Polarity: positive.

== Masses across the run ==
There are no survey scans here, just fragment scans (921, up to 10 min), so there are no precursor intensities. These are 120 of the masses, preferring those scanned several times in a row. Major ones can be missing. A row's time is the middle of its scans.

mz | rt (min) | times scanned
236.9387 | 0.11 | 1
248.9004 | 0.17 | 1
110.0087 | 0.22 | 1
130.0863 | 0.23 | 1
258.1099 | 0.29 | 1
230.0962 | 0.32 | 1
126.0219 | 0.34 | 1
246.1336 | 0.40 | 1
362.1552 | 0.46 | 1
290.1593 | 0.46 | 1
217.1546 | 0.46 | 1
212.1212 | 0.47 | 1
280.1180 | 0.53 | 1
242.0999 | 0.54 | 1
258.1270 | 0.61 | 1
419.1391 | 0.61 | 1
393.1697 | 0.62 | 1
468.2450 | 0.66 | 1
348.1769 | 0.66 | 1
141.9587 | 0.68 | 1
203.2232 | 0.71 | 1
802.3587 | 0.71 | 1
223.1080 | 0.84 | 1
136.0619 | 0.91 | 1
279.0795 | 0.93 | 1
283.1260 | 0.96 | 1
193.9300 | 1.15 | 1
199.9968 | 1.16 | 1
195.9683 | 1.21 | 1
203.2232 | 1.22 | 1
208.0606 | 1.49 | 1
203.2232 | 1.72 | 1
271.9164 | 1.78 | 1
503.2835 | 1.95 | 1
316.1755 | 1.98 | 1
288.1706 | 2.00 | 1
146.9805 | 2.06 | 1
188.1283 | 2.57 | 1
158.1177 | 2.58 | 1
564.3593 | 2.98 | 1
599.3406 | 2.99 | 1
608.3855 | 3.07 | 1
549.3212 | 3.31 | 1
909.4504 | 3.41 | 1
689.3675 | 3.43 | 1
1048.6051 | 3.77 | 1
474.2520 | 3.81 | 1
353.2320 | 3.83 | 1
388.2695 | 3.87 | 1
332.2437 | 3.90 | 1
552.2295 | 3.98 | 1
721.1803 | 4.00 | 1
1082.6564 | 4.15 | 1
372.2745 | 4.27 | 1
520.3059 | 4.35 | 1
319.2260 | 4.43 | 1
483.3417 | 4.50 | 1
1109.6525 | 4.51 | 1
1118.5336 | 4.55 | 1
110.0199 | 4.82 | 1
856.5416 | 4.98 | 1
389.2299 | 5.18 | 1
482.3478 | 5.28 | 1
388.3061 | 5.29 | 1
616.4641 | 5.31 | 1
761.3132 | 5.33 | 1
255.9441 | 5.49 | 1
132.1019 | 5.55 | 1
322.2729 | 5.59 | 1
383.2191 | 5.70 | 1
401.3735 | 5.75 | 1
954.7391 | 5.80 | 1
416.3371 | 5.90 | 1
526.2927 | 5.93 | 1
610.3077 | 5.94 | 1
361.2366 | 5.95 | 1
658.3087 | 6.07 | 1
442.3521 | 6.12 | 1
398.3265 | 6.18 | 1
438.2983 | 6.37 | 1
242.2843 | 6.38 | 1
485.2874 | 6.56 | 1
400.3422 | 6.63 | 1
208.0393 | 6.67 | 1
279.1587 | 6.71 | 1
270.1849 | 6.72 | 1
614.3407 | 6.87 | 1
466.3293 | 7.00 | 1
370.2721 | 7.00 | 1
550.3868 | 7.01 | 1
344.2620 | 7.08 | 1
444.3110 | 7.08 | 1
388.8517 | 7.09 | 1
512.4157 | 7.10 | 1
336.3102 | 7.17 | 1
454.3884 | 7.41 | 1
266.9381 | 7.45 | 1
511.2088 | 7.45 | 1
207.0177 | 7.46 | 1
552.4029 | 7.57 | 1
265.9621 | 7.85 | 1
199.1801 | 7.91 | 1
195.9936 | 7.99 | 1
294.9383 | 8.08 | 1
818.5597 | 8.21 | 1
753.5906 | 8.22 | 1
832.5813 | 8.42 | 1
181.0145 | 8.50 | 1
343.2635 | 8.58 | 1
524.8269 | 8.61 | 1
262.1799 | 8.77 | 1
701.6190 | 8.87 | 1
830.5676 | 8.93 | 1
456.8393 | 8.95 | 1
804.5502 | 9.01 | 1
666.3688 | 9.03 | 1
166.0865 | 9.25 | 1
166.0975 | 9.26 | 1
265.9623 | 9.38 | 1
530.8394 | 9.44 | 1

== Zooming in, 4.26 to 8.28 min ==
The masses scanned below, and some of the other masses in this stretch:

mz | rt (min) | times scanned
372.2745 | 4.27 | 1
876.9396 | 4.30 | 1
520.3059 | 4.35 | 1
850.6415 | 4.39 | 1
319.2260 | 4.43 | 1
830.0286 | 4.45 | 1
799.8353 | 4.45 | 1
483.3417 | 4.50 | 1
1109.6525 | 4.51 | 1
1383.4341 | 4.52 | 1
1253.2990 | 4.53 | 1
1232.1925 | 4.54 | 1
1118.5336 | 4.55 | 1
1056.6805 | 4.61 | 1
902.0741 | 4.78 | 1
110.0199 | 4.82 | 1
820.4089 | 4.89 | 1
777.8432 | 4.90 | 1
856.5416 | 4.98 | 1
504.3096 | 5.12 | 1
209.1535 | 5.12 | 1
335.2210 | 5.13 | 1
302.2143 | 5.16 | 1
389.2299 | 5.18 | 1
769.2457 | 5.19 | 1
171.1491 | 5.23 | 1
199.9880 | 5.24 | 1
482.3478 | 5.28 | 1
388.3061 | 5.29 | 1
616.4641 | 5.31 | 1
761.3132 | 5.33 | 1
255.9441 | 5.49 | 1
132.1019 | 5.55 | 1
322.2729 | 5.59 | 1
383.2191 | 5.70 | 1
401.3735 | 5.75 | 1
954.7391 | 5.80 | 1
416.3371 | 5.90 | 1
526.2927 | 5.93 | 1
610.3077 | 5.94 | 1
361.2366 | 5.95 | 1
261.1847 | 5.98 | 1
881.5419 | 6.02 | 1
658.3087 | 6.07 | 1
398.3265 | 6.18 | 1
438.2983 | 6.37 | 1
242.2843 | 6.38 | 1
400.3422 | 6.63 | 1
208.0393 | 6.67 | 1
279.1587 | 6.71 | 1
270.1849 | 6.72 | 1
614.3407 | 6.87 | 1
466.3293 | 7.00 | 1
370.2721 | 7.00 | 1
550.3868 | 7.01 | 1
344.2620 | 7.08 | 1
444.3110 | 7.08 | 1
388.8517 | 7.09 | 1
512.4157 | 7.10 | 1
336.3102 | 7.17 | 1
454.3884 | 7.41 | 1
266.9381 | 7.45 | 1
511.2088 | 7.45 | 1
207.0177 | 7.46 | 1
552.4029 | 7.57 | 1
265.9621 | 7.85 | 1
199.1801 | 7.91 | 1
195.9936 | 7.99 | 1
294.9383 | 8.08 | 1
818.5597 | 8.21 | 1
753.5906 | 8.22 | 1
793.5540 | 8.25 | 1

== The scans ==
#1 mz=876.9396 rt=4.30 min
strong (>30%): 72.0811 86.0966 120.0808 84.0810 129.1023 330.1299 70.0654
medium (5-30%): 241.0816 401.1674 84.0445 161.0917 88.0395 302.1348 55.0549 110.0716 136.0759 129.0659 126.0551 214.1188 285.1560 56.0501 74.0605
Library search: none. No confident formula. Low-mass fragments fit 161.0917 C6H13N2O3+, 136.0759 C8H10NO+, 129.1023 C6H13N2O+, 129.0659 C5H9N2O2+, 126.0551 C6H8NO2+, 120.0808 C8H10N+, 88.0395 C3H6NO2+, 86.0966 C5H12N+, 84.0810 C5H10N+, 84.0445 C4H6NO+, 74.0605 C3H8NO+, 72.0811 C4H10N+, 70.0654 C4H8N+, 56.0501 C3H6N+, 55.0549 C4H7+. Possible markers: 120.0808 (phenylalanine immonium), 86.0966 (leucine or isoleucine immonium), 84.0810 (lysine or pipecolate immonium).

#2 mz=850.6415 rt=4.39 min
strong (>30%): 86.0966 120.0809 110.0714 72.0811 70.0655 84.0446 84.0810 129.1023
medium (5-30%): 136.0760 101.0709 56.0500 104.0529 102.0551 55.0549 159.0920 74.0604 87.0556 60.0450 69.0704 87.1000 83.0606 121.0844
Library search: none. No confident formula. Low-mass fragments fit 159.0920 C10H11N2+, 136.0760 C8H10NO+, 129.1023 C6H13N2O+, 120.0809 C8H10N+, 110.0714 C5H8N3+, 102.0551 C4H8NO2+, 101.0709 C4H9N2O+, 87.0556 C3H7N2O+, 86.0966 C5H12N+, 84.0810 C5H10N+, 84.0446 C4H6NO+, 83.0606 C4H7N2+, 74.0604 C3H8NO+, 72.0811 C4H10N+, 70.0655 C4H8N+, 69.0704 C5H9+, 60.0450 C2H6NO+, 56.0500 C3H6N+, 55.0549 C4H7+. Possible markers: 136.0760 (tyrosine immonium), 120.0809 (phenylalanine immonium), 110.0714 (histidine immonium).

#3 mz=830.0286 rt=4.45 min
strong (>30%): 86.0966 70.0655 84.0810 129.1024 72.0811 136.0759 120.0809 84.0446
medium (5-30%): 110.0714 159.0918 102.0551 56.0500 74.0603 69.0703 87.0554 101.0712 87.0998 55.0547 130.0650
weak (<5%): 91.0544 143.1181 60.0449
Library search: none. No confident formula. Low-mass fragments fit 159.0918 C10H11N2+, 136.0759 C8H10NO+, 130.0650 C9H8N+, 129.1024 C6H13N2O+, 120.0809 C8H10N+, 110.0714 C5H8N3+, 102.0551 C4H8NO2+, 101.0712 C4H9N2O+, 87.0554 C3H7N2O+, 86.0966 C5H12N+, 84.0810 C5H10N+, 84.0446 C4H6NO+, 74.0603 C3H8NO+, 72.0811 C4H10N+, 70.0655 C4H8N+, 69.0703 C5H9+, 56.0500 C3H6N+, 55.0547 C4H7+. Possible markers: 136.0759 (tyrosine immonium), 120.0809 (phenylalanine immonium), 110.0714 (histidine immonium).

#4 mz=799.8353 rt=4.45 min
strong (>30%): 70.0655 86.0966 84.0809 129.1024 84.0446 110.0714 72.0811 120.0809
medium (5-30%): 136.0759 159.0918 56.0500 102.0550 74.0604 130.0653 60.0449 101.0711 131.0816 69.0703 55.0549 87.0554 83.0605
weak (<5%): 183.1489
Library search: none. No confident formula. Low-mass fragments fit 159.0918 C10H11N2+, 136.0759 C8H10NO+, 131.0816 C5H11N2O2+, 130.0653 C9H8N+, 129.1024 C6H13N2O+, 120.0809 C8H10N+, 110.0714 C5H8N3+, 102.0550 C4H8NO2+, 101.0711 C4H9N2O+, 87.0554 C3H7N2O+, 86.0966 C5H12N+, 84.0809 C5H10N+, 84.0446 C4H6NO+, 83.0605 C4H7N2+, 74.0604 C3H8NO+, 72.0811 C4H10N+, 70.0655 C4H8N+, 69.0703 C5H9+, 60.0449 C2H6NO+, 56.0500 C3H6N+, 55.0549 C4H7+. Possible markers: 159.0918 (tryptophan immonium), 136.0759 (tyrosine immonium), 120.0809 (phenylalanine immonium).

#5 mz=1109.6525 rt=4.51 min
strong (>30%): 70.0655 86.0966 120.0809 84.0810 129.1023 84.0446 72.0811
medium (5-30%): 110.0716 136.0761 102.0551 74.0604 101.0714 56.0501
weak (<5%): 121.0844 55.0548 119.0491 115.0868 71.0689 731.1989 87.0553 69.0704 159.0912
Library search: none. No confident formula. Low-mass fragments fit 136.0761 C8H10NO+, 129.1023 C6H13N2O+, 120.0809 C8H10N+, 110.0716 C5H8N3+, 102.0551 C4H8NO2+, 101.0714 C4H9N2O+, 86.0966 C5H12N+, 84.0810 C5H10N+, 84.0446 C4H6NO+, 74.0604 C3H8NO+, 72.0811 C4H10N+, 70.0655 C4H8N+, 56.0501 C3H6N+. Possible markers: 136.0761 (tyrosine immonium), 120.0809 (phenylalanine immonium), 110.0716 (histidine immonium).

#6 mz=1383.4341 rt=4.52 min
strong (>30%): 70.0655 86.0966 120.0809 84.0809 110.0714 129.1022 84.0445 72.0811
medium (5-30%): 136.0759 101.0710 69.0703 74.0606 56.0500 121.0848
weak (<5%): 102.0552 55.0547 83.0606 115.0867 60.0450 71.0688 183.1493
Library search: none. No confident formula. Low-mass fragments fit 136.0759 C8H10NO+, 129.1022 C6H13N2O+, 120.0809 C8H10N+, 110.0714 C5H8N3+, 101.0710 C4H9N2O+, 86.0966 C5H12N+, 84.0809 C5H10N+, 84.0445 C4H6NO+, 74.0606 C3H8NO+, 72.0811 C4H10N+, 70.0655 C4H8N+, 69.0703 C5H9+, 56.0500 C3H6N+. Possible markers: 136.0759 (tyrosine immonium), 120.0809 (phenylalanine immonium), 110.0714 (histidine immonium).

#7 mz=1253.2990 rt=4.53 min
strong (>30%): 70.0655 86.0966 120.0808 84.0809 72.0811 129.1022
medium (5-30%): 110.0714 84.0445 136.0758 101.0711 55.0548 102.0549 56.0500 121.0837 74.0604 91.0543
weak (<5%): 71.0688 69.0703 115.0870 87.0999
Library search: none. No confident formula. Low-mass fragments fit 136.0758 C8H10NO+, 129.1022 C6H13N2O+, 120.0808 C8H10N+, 110.0714 C5H8N3+, 102.0549 C4H8NO2+, 101.0711 C4H9N2O+, 91.0543 C7H7+, 86.0966 C5H12N+, 84.0809 C5H10N+, 84.0445 C4H6NO+, 74.0604 C3H8NO+, 72.0811 C4H10N+, 70.0655 C4H8N+, 56.0500 C3H6N+, 55.0548 C4H7+. Possible markers: 136.0758 (tyrosine immonium), 120.0808 (phenylalanine immonium), 110.0714 (histidine immonium).

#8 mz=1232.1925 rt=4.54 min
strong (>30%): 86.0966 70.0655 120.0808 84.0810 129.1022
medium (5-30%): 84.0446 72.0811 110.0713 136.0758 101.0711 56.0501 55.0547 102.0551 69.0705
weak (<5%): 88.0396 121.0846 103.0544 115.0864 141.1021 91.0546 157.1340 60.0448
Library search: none. No confident formula. Low-mass fragments fit 136.0758 C8H10NO+, 129.1022 C6H13N2O+, 120.0808 C8H10N+, 110.0713 C5H8N3+, 102.0551 C4H8NO2+, 101.0711 C4H9N2O+, 86.0966 C5H12N+, 84.0810 C5H10N+, 84.0446 C4H6NO+, 72.0811 C4H10N+, 70.0655 C4H8N+, 69.0705 C5H9+, 56.0501 C3H6N+, 55.0547 C4H7+. Possible markers: 136.0758 (tyrosine immonium), 120.0808 (phenylalanine immonium), 110.0713 (histidine immonium).

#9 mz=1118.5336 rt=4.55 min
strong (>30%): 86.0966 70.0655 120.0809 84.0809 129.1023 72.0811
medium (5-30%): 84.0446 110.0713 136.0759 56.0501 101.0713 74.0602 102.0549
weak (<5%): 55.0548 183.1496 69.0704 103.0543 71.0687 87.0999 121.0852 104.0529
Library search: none. No confident formula. Low-mass fragments fit 136.0759 C8H10NO+, 129.1023 C6H13N2O+, 120.0809 C8H10N+, 110.0713 C5H8N3+, 102.0549 C4H8NO2+, 101.0713 C4H9N2O+, 86.0966 C5H12N+, 84.0809 C5H10N+, 84.0446 C4H6NO+, 74.0602 C3H8NO+, 72.0811 C4H10N+, 70.0655 C4H8N+, 56.0501 C3H6N+. Possible markers: 136.0759 (tyrosine immonium), 120.0809 (phenylalanine immonium), 110.0713 (histidine immonium).

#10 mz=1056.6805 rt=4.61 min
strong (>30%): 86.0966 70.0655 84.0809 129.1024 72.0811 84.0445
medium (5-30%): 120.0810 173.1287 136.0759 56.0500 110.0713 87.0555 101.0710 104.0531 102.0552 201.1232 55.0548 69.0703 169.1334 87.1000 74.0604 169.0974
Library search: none. No confident formula. Low-mass fragments fit 173.1287 C8H17N2O2+, 169.0974 C8H13N2O2+, 136.0759 C8H10NO+, 129.1024 C6H13N2O+, 120.0810 C8H10N+, 110.0713 C5H8N3+, 102.0552 C4H8NO2+, 101.0710 C4H9N2O+, 87.0555 C3H7N2O+, 86.0966 C5H12N+, 84.0809 C5H10N+, 84.0445 C4H6NO+, 74.0604 C3H8NO+, 72.0811 C4H10N+, 70.0655 C4H8N+, 69.0703 C5H9+, 56.0500 C3H6N+, 55.0548 C4H7+. Possible markers: 136.0759 (tyrosine immonium), 120.0810 (phenylalanine immonium), 86.0966 (leucine or isoleucine immonium).

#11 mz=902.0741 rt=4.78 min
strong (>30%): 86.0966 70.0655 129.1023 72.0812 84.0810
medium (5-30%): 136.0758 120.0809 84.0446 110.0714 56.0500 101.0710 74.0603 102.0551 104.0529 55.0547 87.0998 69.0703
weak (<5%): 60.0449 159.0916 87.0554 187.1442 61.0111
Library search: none. No confident formula. Low-mass fragments fit 136.0758 C8H10NO+, 129.1023 C6H13N2O+, 120.0809 C8H10N+, 110.0714 C5H8N3+, 102.0551 C4H8NO2+, 101.0710 C4H9N2O+, 86.0966 C5H12N+, 84.0810 C5H10N+, 84.0446 C4H6NO+, 74.0603 C3H8NO+, 72.0812 C4H10N+, 70.0655 C4H8N+, 69.0703 C5H9+, 56.0500 C3H6N+, 55.0547 C4H7+. Possible markers: 136.0758 (tyrosine immonium), 120.0809 (phenylalanine immonium), 110.0714 (histidine immonium).

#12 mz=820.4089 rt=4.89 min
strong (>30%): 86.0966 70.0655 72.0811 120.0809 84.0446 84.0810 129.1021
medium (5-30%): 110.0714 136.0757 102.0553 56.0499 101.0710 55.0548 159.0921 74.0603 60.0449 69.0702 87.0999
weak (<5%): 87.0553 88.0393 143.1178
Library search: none. No confident formula. Low-mass fragments fit 159.0921 C10H11N2+, 136.0757 C8H10NO+, 120.0809 C8H10N+, 110.0714 C5H8N3+, 102.0553 C4H8NO2+, 101.0710 C4H9N2O+, 86.0966 C5H12N+, 84.0810 C5H10N+, 84.0446 C4H6NO+, 74.0603 C3H8NO+, 72.0811 C4H10N+, 70.0655 C4H8N+, 69.0702 C5H9+, 60.0449 C2H6NO+, 56.0499 C3H6N+, 55.0548 C4H7+. Possible markers: 136.0757 (tyrosine immonium), 120.0809 (phenylalanine immonium), 110.0714 (histidine immonium).

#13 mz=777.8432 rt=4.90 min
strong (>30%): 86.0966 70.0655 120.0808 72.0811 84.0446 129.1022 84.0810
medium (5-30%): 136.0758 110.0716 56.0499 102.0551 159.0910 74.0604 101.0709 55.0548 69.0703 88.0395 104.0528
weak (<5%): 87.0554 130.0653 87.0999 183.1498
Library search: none. No confident formula. Low-mass fragments fit 136.0758 C8H10NO+, 129.1022 C6H13N2O+, 120.0808 C8H10N+, 110.0716 C5H8N3+, 102.0551 C4H8NO2+, 101.0709 C4H9N2O+, 88.0395 C3H6NO2+, 86.0966 C5H12N+, 84.0810 C5H10N+, 84.0446 C4H6NO+, 74.0604 C3H8NO+, 72.0811 C4H10N+, 70.0655 C4H8N+, 69.0703 C5H9+, 56.0499 C3H6N+, 55.0548 C4H7+. Possible markers: 136.0758 (tyrosine immonium), 120.0808 (phenylalanine immonium), 110.0716 (histidine immonium).

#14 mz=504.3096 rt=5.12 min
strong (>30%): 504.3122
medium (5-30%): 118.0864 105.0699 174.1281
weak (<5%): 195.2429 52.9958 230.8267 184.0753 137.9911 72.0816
Tentative composition C27H47NNaO4S+. Another ion of the same compound would help confirm this.
Peak assignments: 72.0816 C4H10N+; 105.0699 C8H9+; 118.0864 C5H12NO2+; 174.1281 C12H16N+; 184.0753 C12H10NO+; 504.3122 C27H47NNaO4S+ precursor

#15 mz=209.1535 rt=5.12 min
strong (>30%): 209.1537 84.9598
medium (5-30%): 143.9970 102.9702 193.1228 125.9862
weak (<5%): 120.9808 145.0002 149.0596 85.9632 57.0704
Composition C13H21O2+; not identified further. Another ion of the same compound would help confirm this.

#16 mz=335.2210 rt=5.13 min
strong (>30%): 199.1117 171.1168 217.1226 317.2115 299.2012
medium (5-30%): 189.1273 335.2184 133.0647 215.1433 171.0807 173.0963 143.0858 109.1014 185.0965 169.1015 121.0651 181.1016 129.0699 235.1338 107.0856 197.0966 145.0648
Composition C20H31O4+; not identified further.
Candidates, with the chance of each: delta-12-PGJ2 (LMFA03010020), CCCCCC(O)CC=C1C(=O)C=CC1CC=CCCCC(=O)O as [M+H]+ (0.35); delta-12-Prostaglandin D2, CCCCCC(O)CC=C1C(=O)CC(O)C1CC=CCCCC(=O)O as [M+H-H2O]+ (0.14); not listed (0.51)
Peak assignments: 107.0856 C8H11+; 109.1014 C8H13+; 121.0651 C8H9O+; 129.0699 C10H9+; 133.0647 C9H9O+; 143.0858 C11H11+; 145.0648 C10H9O+; 169.1015 C13H13+; 171.0807 C12H11O+; 171.1168 C13H15+; 173.0963 C12H13O+; 181.1016 C14H13+; 189.1273 C13H17O+; 215.1433 C15H19O+; 217.1226 C14H17O2+; 235.1338 C14H19O3+; 299.2012 C20H27O2+ (2 H2O lost); 317.2115 C20H29O3+ (H2O lost); 335.2184 C20H31O4+ precursor

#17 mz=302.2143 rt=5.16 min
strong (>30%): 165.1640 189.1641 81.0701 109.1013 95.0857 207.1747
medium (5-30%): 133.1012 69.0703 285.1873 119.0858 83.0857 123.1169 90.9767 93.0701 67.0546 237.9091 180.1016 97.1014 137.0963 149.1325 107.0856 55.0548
Tentative composition C16H32NO2S+. This scan alone may not settle the call.
Peak assignments: 55.0548 C4H7+; 67.0546 C5H7+; 69.0703 C5H9+; 81.0701 C6H9+; 83.0857 C6H11+; 93.0701 C7H9+; 95.0857 C7H11+; 97.1014 C7H13+; 107.0856 C8H11+; 109.1013 C8H13+; 119.0858 C9H11+; 123.1169 C9H15+; 133.1012 C10H13+; 137.0963 C9H13O+; 149.1325 C11H17+; 165.1640 C12H21+; 189.1641 C14H21+; 207.1747 C14H23O+; 285.1873 C16H29O2S+ (NH3 lost)

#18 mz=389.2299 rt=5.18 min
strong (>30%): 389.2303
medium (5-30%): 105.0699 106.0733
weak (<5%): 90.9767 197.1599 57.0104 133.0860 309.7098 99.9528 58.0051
Ion C21H34NaO5+, likely [M+Na]+ of C21H34O5; structure open. This scan alone may not settle the call.
Candidates for C21H34O5 [M+Na]+, with the chance of each: CC12CCC(O)CC1CCC1C2C(O)CC2(C)C1CCC2(O)C(=O)CO (0.31); not listed (0.69)
Peak assignments: 105.0699 C8H9+; 389.2303 C21H34NaO5+ precursor

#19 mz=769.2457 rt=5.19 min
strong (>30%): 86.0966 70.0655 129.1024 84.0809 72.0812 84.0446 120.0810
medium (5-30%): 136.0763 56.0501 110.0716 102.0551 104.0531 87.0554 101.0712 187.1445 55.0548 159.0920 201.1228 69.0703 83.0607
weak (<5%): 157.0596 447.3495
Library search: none. No confident formula. Low-mass fragments fit 159.0920 C10H11N2+, 136.0763 C8H10NO+, 129.1024 C6H13N2O+, 120.0810 C8H10N+, 102.0551 C4H8NO2+, 101.0712 C4H9N2O+, 87.0554 C3H7N2O+, 86.0966 C5H12N+, 84.0809 C5H10N+, 84.0446 C4H6NO+, 83.0607 C4H7N2+, 72.0812 C4H10N+, 70.0655 C4H8N+, 69.0703 C5H9+, 56.0501 C3H6N+, 55.0548 C4H7+. Possible markers: 136.0763 (tyrosine immonium), 120.0810 (phenylalanine immonium), 86.0966 (leucine or isoleucine immonium).

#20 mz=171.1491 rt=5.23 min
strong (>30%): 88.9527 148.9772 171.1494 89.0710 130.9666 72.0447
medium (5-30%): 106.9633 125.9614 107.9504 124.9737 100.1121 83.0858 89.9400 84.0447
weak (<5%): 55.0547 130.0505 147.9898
Ion C9H19N2O+, likely [M+H]+ of C9H18N2O; structure open. Much of the strong signal is not assigned to this ion.

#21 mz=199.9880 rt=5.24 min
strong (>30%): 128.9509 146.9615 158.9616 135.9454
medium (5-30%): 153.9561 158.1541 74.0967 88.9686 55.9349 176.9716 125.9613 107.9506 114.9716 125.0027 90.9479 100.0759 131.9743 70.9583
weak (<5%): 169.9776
Likely inorganic or metal-containing ion.

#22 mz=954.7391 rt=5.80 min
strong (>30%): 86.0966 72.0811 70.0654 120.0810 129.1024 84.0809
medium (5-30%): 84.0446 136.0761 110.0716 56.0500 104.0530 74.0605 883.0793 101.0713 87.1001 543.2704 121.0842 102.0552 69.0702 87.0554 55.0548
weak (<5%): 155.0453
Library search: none. No confident formula. Low-mass fragments fit 136.0761 C8H10NO+, 129.1024 C6H13N2O+, 120.0810 C8H10N+, 102.0552 C4H8NO2+, 101.0713 C4H9N2O+, 87.0554 C3H7N2O+, 86.0966 C5H12N+, 84.0809 C5H10N+, 84.0446 C4H6NO+, 74.0605 C3H8NO+, 72.0811 C4H10N+, 70.0654 C4H8N+, 69.0702 C5H9+, 56.0500 C3H6N+, 55.0548 C4H7+. Possible markers: 136.0761 (tyrosine immonium), 120.0810 (phenylalanine immonium), 86.0966 (leucine or isoleucine immonium).

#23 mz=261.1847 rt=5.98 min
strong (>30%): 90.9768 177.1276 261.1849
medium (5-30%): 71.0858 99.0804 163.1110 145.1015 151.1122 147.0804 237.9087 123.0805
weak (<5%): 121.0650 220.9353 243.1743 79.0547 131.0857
Composition C17H25O2+; not identified further.
Candidates for C17H24O2 [M+H]+, with the chance of each: CCCCCC(=O)CCC=CC#CC#CCCCO (in silico) (0.08); not listed (0.92)
Peak assignments: 71.0858 C5H11+; 99.0804 C6H11O+; 121.0650 C8H9O+; 123.0805 C8H11O+; 145.1015 C11H13+; 147.0804 C10H11O+; 151.1122 C10H15O+; 163.1110 C11H15O+ (C6H10O lost); 177.1276 C12H17O+ (C5H8O lost); 261.1849 C17H25O2+ precursor

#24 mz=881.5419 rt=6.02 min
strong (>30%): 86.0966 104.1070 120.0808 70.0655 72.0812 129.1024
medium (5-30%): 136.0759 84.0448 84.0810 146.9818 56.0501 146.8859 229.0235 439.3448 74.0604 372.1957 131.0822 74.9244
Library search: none. No confident formula. Low-mass fragments fit 136.0759 C8H10NO+, 129.1024 C6H13N2O+, 120.0808 C8H10N+, 104.1070 C5H14NO+, 86.0966 C5H12N+, 84.0810 C5H10N+, 84.0448 C4H6NO+, 74.0604 C3H8NO+, 72.0812 C4H10N+, 70.0655 C4H8N+, 56.0501 C3H6N+. Possible markers: 136.0759 (tyrosine immonium), 120.0808 (phenylalanine immonium), 104.1070 (choline).

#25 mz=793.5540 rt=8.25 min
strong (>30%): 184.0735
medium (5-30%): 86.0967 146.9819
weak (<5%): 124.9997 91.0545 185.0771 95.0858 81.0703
Tentative composition C45H79NO8P+.

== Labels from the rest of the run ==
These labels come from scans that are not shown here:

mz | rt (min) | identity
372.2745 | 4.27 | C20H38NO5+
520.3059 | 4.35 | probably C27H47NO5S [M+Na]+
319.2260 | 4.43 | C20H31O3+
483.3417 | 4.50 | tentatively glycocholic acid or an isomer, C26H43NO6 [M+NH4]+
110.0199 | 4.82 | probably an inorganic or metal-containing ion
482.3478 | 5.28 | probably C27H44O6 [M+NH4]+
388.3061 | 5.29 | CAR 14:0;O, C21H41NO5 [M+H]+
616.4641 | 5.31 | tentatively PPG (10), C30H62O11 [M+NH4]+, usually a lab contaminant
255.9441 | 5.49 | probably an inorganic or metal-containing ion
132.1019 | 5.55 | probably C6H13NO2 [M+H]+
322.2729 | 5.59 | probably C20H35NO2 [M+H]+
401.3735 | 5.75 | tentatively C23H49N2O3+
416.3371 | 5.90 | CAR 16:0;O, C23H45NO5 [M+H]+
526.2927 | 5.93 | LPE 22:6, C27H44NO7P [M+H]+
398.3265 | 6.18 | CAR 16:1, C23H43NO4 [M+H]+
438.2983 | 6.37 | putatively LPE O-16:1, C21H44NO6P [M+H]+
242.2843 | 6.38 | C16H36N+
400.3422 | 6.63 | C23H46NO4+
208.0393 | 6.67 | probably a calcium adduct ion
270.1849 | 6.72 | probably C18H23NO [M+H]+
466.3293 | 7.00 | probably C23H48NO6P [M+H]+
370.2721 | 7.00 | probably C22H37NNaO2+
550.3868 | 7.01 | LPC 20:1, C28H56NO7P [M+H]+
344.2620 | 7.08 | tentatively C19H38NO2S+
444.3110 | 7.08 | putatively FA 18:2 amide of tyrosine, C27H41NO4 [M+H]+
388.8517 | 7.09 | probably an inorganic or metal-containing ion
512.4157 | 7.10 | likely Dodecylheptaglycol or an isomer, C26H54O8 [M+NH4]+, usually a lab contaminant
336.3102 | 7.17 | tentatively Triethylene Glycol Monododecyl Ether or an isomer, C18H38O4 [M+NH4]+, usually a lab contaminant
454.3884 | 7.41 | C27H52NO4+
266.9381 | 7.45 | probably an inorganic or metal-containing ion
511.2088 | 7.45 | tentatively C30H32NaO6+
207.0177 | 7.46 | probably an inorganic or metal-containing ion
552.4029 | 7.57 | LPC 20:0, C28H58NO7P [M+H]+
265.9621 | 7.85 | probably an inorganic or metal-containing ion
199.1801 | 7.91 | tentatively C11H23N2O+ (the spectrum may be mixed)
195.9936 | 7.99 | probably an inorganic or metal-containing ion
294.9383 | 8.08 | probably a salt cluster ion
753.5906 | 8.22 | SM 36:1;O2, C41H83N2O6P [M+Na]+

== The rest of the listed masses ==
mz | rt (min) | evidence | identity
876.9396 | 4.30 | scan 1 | no label
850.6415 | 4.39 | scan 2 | no label
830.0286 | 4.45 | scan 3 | no label
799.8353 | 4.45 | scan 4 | no label
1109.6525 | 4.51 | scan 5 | no label
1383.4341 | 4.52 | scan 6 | no label
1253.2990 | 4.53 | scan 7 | no label
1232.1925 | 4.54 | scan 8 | no label
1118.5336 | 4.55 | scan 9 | no label
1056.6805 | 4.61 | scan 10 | no label
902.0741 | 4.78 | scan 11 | no label
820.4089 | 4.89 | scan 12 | no label
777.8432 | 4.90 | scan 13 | no label
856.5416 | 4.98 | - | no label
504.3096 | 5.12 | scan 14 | tentatively C27H47NNaO4S+
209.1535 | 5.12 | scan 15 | probably C13H21O2+
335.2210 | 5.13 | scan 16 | C20H31O4+
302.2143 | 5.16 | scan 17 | tentatively C16H32NO2S+
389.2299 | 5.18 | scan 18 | probably C21H34O5 [M+Na]+
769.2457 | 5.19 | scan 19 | no label
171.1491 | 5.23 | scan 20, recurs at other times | probably C9H18N2O [M+H]+ (the spectrum may be mixed) (perhaps background, or a peak's tail)
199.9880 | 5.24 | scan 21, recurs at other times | probably an inorganic or metal-containing ion (perhaps background, or a peak's tail)
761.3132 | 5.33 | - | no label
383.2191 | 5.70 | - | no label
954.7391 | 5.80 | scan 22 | no label
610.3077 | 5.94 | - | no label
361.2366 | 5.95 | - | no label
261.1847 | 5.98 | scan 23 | C17H25O2+
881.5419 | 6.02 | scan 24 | no label
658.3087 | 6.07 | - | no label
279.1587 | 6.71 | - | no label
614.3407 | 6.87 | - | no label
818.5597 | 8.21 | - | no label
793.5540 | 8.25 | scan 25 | perhaps an isotope peak of C45H79NO8P+